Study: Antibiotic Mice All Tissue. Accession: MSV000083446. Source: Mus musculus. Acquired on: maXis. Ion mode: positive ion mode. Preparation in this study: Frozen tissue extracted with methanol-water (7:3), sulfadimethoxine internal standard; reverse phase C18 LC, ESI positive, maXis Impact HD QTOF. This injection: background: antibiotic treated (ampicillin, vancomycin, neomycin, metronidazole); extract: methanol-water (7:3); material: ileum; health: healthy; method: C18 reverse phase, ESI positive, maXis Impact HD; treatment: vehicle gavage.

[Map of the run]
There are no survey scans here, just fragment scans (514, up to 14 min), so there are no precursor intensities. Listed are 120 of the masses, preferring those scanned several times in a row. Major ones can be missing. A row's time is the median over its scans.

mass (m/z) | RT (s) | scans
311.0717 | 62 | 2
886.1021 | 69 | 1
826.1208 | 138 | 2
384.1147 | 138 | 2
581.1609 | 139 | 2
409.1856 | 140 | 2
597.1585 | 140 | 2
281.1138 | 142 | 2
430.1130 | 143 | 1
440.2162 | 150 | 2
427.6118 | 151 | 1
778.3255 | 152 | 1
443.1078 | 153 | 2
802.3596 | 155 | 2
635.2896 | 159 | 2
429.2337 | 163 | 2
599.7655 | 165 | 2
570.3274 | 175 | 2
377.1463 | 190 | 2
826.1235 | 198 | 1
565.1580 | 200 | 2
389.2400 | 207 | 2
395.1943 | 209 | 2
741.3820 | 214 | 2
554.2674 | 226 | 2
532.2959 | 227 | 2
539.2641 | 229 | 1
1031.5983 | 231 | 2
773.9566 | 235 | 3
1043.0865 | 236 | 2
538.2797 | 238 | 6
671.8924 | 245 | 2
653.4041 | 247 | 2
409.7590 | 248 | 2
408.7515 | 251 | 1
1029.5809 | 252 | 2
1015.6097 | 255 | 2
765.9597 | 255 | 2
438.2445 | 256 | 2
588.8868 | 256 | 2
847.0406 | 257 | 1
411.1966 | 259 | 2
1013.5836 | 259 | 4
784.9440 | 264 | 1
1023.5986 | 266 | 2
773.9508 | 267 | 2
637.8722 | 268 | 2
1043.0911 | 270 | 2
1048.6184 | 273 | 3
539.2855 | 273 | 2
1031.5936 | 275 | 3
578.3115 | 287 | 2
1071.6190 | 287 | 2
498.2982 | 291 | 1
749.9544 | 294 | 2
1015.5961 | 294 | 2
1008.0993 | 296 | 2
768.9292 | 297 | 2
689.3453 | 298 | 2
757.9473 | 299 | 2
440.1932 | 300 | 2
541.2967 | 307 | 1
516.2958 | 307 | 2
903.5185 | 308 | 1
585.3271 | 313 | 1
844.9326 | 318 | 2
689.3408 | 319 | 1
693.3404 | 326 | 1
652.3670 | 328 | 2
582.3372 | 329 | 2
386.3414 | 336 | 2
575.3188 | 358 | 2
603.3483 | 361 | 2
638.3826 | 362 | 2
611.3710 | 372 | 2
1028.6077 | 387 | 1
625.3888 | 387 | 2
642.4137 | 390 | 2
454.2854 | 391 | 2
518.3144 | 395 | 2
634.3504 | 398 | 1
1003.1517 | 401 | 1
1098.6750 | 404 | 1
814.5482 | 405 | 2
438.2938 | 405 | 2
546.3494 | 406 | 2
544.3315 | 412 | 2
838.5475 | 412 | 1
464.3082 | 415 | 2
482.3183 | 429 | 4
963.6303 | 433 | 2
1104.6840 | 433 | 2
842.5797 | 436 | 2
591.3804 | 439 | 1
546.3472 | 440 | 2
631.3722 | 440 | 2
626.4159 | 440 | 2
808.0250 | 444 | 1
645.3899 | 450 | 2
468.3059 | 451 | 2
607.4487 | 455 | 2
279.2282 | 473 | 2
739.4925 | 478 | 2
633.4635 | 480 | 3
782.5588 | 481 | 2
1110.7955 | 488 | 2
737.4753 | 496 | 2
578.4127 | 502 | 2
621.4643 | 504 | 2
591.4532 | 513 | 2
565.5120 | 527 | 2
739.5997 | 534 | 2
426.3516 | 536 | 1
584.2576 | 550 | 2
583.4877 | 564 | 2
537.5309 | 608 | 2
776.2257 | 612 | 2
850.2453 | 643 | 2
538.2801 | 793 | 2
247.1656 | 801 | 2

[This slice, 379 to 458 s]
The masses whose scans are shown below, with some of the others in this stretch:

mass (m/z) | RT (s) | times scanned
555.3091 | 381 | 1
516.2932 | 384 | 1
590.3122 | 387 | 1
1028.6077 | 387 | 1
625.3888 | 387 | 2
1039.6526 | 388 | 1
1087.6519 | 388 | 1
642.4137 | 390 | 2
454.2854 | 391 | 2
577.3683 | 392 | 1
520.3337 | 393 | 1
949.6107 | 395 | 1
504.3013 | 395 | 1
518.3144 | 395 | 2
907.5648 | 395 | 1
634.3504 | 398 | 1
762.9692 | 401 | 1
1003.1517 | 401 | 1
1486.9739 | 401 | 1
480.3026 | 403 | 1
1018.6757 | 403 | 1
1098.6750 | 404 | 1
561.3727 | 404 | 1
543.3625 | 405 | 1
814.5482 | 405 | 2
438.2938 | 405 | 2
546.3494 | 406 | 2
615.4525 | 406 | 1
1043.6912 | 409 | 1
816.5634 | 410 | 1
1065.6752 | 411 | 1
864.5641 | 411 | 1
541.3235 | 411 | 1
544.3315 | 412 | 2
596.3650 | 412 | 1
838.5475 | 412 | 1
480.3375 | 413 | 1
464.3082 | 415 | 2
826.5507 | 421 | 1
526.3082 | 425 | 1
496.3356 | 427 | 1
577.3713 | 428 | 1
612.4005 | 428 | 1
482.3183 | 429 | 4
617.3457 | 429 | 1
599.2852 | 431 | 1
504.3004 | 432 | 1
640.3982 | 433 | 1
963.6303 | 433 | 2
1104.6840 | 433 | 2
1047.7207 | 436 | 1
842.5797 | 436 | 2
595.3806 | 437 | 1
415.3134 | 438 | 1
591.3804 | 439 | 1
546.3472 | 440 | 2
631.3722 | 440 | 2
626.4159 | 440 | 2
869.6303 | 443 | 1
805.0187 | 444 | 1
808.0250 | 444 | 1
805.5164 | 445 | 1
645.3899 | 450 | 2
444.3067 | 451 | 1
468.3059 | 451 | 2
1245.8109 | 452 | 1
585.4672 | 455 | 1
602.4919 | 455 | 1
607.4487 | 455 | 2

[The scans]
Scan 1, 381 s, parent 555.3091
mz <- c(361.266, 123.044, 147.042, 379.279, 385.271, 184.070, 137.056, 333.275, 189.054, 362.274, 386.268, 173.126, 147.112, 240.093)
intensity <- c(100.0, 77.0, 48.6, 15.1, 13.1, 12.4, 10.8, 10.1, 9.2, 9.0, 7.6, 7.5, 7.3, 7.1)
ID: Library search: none. No formula scored well. Neutral losses: C6H8O6 to 379.279. Low-mass fragments fit 147.112 C6H15N2O2+.

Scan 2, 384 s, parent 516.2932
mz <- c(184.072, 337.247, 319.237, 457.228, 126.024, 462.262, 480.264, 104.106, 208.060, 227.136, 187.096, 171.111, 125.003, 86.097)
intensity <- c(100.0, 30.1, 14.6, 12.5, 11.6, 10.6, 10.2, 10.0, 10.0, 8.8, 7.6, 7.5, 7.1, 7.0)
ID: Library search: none. No formula scored well. Neutral losses: 3 H2O to 462.262. Low-mass fragments fit 104.106 C5H14NO+, 86.097 C5H12N+.

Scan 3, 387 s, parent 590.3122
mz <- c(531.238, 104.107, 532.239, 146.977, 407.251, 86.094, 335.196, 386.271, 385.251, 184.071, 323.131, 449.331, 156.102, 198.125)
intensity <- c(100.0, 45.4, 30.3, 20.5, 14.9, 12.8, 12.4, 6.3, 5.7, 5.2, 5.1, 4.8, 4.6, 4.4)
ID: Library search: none. No formula scored well. Neutral losses: C3H9N to 531.238. Low-mass fragments fit 104.107 C5H14NO+.

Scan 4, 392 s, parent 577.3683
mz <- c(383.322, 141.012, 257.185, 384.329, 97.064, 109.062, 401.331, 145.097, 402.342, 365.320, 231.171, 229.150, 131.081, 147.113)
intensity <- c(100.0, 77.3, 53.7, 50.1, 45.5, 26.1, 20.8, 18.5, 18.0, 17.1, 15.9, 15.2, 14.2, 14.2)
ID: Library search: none. No formula scored well. Low-mass fragments fit 131.081 C5H11N2O2+.

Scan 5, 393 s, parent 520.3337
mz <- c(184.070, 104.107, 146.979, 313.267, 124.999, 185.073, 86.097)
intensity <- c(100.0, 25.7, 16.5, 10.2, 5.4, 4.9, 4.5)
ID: Ion formula C26H51NO7P+; adduct and structure open.

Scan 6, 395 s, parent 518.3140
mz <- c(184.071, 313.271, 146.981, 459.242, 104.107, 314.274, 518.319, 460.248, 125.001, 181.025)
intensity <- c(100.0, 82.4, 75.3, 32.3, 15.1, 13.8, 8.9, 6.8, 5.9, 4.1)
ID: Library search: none. No formula scored well. Neutral losses: C3H9N to 459.242. Low-mass fragments fit 104.107 C5H14NO+.

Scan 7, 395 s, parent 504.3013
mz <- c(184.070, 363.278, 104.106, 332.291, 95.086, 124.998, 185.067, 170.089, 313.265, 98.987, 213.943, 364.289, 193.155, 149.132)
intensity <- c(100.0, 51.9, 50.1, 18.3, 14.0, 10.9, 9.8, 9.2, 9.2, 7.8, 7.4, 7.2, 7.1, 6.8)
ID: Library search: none. No formula scored well. Low-mass fragments fit 149.132 C11H17+, 104.106 C5H14NO+, 95.086 C7H11+.

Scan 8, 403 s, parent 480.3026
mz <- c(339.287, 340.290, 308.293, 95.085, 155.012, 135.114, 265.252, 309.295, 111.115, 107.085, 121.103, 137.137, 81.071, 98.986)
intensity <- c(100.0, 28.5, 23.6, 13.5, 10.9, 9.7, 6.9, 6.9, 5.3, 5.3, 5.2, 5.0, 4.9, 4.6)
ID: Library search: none. No formula scored well. Low-mass fragments fit 111.115 C8H15+, 107.085 C8H11+, 95.085 C7H11+.

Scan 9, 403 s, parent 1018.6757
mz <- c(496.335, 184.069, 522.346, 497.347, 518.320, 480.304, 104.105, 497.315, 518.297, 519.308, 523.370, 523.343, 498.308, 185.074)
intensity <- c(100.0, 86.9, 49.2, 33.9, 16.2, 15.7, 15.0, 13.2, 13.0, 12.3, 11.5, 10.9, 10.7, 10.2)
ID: [M+H-H2O]+ of C53H93N7O13; probably Surfactin C, CC(C)CCCCCCCCCC1CC(O)=NC(CCC(=O)O)C(O)=NC(CC(C)C)C(O)=NC(CC(C)C)C(O)=NC(C(C)C)C(O)=NC(CC(=O)O)C(O)=NC(CC(C)C)C(O)=NC(CC(C)C)C(=O)O1 or a near isomer. Estimated probability 0.72.
Ranked candidates for C53H93N7O13 [M+H-H2O]+: Surfactin C, CC(C)CCCCCCCCCC1CC(O)=NC(CCC(=O)O)C(O)=NC(CC(C)C)C(O)=NC(CC(C)C)C(O)=NC(C(C)C)C(O)=NC(CC(=O)O)C(O)=NC(CC(C)C)C(O)=NC(CC(C)C)C(=O)O1 28%; something else 72%

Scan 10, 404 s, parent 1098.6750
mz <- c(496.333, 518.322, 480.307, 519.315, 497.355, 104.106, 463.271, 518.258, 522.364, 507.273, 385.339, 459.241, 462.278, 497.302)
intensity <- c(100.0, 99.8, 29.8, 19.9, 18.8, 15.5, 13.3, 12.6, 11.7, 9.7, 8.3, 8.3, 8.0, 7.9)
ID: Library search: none. No formula scored well. Low-mass fragments fit 104.106 C5H14NO+.

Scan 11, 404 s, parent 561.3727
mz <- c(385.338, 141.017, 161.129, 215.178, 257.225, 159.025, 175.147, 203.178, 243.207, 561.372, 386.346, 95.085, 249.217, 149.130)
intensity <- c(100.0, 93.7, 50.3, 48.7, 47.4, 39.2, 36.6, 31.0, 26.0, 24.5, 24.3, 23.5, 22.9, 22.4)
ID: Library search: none. No formula scored well. Neutral losses: C6H8O6 to 385.338.

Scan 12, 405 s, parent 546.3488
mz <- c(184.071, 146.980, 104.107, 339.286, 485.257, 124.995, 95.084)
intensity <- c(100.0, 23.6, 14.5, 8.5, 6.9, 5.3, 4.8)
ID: Ion formula probably C26H54NNaO7P+. The call may need more than this one scan. Estimated probability 0.53.
Annotated peaks: 339.286 C19H40NaO3+; 104.107 C5H14NO+

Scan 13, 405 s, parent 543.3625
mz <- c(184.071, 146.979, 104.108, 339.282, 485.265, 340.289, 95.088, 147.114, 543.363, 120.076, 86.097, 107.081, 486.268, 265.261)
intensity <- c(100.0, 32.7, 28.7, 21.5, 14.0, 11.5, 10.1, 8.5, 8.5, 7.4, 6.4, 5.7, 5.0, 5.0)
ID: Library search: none. No formula scored well. Low-mass fragments fit 107.081 C3H11N2O2+, 86.097 C5H12N+.

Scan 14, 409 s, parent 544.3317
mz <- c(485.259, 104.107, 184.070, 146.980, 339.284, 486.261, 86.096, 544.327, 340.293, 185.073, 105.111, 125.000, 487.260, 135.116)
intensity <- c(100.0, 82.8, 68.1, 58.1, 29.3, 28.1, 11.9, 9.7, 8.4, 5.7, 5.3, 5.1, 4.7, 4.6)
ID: Ion formula C26H52NNaO7P+; adduct and structure open. Estimated probability 0.95. Likely class: Glycerophospholipids.
Annotated peaks: 339.284 C19H40NaO3+; 146.980 C2H5NaO4P+; 135.116 C10H15+; 104.107 C5H14NO+; 86.096 C5H12N+

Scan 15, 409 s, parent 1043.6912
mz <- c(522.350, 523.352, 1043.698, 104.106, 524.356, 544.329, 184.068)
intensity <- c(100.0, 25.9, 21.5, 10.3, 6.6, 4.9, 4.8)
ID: Ion formula C52H105N2O14P2+; adduct and structure open. Much of the strong signal is not assigned to this ion.

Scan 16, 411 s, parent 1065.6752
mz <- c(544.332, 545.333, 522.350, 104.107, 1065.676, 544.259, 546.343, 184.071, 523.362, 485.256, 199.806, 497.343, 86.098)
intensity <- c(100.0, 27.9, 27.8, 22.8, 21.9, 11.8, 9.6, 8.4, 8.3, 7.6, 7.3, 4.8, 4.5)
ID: Ion formula C52H104N2NaO14P2+; adduct and structure open. Much of the strong signal is not assigned to this ion.

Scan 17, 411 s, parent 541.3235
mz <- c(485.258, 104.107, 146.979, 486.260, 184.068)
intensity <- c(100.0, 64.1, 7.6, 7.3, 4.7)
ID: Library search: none. No formula scored well. Neutral losses: C4H8 to 485.258. Low-mass fragments fit 104.107 C5H14NO+.

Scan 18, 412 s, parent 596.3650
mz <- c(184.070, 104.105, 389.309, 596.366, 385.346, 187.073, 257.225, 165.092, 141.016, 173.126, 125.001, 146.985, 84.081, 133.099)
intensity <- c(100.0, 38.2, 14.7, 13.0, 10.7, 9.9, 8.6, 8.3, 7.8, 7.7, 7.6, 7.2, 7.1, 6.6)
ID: Ion formula probably C32H55NO7P+. This scan alone may not settle the call.

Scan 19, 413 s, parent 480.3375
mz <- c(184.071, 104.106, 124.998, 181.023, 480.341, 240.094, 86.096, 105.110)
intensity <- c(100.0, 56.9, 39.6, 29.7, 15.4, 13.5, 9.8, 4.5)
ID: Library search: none. No formula scored well. Low-mass fragments fit 104.106 C5H14NO+, 86.096 C5H12N+.

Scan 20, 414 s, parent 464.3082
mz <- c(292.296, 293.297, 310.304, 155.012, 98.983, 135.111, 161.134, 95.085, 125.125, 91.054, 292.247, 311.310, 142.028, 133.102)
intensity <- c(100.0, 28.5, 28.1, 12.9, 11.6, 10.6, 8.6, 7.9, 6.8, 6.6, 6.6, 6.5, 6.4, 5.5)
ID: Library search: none. No formula scored well. Low-mass fragments fit 95.085 C7H11+, 91.054 C7H7+.

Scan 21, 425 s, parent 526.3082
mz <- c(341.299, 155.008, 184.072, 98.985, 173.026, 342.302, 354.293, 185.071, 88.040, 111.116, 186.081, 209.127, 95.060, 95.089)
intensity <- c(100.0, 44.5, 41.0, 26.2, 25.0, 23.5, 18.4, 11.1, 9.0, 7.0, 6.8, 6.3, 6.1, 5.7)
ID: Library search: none. No formula scored well. Low-mass fragments fit 111.116 C8H15+, 95.060 C5H7N2+.

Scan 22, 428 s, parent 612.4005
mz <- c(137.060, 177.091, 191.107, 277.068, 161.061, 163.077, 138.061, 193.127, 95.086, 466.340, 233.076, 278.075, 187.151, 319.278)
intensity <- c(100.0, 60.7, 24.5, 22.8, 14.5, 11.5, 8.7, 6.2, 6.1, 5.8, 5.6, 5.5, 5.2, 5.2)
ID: Ion formula probably C35H54N3O6+. Estimated probability 0.54.
Annotated peaks: 466.340 C29H44N3O2+ (loss of C6H10O4); 278.075 C12H12N3O5+; 233.076 C8H13N2O6+; 191.107 C12H15O2+; 177.091 C11H13O2+; 137.060 C8H9O2+; 95.086 C7H11+

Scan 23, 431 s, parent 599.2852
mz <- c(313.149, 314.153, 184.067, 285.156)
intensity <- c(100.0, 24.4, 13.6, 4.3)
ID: Ion formula C34H39N4O6+; adduct and structure open. Estimated probability 0.95. Likely class: Tetrapyrroles and derivatives. This scan alone may not settle the call.
Annotated peaks: 313.149 C13H21N4O5+; 285.156 C12H21N4O4+

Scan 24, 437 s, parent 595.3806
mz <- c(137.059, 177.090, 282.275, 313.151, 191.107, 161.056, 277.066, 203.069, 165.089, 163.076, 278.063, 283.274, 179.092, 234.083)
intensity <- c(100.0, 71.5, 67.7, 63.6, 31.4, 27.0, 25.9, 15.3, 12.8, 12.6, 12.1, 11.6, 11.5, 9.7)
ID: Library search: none. No formula scored well.

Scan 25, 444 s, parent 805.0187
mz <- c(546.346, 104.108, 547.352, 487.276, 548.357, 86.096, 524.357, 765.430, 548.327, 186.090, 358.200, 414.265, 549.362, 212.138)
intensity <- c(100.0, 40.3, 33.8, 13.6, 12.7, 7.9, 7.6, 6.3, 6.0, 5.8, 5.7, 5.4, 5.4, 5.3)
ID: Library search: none. No formula scored well. Low-mass fragments fit 104.108 C5H14NO+, 86.096 C5H12N+.

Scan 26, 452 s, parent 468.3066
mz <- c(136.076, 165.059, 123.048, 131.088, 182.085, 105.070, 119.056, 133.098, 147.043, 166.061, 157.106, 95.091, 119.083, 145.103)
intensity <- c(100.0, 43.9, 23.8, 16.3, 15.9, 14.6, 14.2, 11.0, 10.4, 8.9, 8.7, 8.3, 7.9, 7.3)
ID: Ion formula probably C29H42NO4+. Much of the strong signal is not assigned to this ion.

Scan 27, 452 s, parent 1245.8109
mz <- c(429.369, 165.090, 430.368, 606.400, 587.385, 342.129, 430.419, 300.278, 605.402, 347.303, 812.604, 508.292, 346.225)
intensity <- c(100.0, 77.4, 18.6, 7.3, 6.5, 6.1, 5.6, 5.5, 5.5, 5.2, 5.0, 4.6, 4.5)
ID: Ion formula probably C70H117O18+. Estimated probability 0.77.
Annotated peaks: 429.369 C29H49O2+; 165.090 C10H13O2+

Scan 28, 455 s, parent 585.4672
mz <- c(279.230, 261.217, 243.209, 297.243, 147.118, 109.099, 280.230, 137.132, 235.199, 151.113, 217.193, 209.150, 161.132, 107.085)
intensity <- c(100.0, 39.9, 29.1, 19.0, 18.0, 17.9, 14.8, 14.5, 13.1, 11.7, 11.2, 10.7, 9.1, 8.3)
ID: Ion formula probably C34H65O7+.
Annotated peaks: 297.243 C18H33O3+; 279.230 C18H31O2+; 243.209 C18H27+; 217.193 C16H25+; 161.132 C12H17+; 151.113 C10H15O+; 137.132 C10H17+; 107.085 C8H11+

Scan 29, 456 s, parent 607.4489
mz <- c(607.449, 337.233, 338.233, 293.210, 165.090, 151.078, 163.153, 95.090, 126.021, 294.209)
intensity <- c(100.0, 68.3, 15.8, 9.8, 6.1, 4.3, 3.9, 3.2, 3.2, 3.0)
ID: Ion formula probably C34H64NaO7+.
Annotated peaks: 607.449 precursor; 337.233 C18H34NaO4+; 165.090 C10H13O2+

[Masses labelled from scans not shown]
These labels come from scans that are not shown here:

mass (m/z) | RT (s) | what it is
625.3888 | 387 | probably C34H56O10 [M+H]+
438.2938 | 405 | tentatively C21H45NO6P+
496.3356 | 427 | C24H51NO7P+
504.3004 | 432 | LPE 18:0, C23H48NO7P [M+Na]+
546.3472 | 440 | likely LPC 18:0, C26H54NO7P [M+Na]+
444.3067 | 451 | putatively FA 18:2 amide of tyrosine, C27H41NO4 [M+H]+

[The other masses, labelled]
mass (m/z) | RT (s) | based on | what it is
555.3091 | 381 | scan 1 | unknown
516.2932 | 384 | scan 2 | unknown
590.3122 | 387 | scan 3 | unknown
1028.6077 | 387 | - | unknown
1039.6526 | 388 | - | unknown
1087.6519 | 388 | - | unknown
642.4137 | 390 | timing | probably [M+NH4]+ of the molecule that gives 625.3888 (C34H56O10)
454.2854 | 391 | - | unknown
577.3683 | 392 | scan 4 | unknown
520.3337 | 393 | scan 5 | probably C26H51NO7P+
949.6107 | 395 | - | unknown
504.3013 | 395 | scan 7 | unknown
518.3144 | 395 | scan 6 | unknown
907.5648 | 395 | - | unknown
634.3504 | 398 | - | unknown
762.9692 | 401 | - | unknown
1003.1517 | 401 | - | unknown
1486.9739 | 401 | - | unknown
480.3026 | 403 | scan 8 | unknown
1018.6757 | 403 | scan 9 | likely Surfactin C or an isomer, C53H93N7O13 [M+H-H2O]+
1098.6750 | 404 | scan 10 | unknown
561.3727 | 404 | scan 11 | unknown
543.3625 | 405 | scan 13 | unknown
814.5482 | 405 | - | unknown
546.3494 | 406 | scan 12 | tentatively C26H54NNaO7P+
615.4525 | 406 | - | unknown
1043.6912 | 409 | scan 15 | probably C52H105N2O14P2+ (the spectrum may be mixed)
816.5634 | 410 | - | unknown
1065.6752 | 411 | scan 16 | probably C52H104N2NaO14P2+ (the spectrum may be mixed)
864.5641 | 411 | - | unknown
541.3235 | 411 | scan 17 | unknown
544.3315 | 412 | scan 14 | C26H52NNaO7P+
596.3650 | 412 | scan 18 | tentatively C32H55NO7P+
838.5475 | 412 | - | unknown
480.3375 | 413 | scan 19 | unknown
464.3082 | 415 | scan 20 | unknown
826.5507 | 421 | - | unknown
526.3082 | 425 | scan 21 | unknown
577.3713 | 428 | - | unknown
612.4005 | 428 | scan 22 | tentatively C35H54N3O6+
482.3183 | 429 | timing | probably [M+H]+ of the molecule that gives 504.3004 (LPE 18:0)
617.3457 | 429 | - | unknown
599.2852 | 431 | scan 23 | probably C34H39N4O6+
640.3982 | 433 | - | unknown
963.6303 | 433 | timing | probably [2M+H]+ of the molecule that gives 504.3004 (LPE 18:0)
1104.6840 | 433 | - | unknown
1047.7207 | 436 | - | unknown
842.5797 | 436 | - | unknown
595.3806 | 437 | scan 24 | unknown
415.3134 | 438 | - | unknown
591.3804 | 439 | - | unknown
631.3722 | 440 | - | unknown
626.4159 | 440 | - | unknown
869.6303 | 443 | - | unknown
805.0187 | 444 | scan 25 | unknown
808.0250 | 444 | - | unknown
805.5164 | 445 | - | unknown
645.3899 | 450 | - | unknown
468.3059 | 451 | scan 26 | tentatively C29H42NO4+ (the spectrum may be mixed)
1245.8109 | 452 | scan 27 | tentatively C70H117O18+
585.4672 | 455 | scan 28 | tentatively C34H65O7+
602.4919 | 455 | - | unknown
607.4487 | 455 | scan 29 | tentatively C34H64NaO7+

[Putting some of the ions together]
- At 387 s, 2 masses probably come from one molecule, C34H56O10: 625.3888 [M+H]+ and 642.4137 [M+NH4]+.
- At 432 s, 3 masses probably come from one molecule, LPE 18:0 (C23H48NO7P): 504.3004 [M+Na]+, 482.3183 [M+H]+ and 963.6303 [2M+H]+.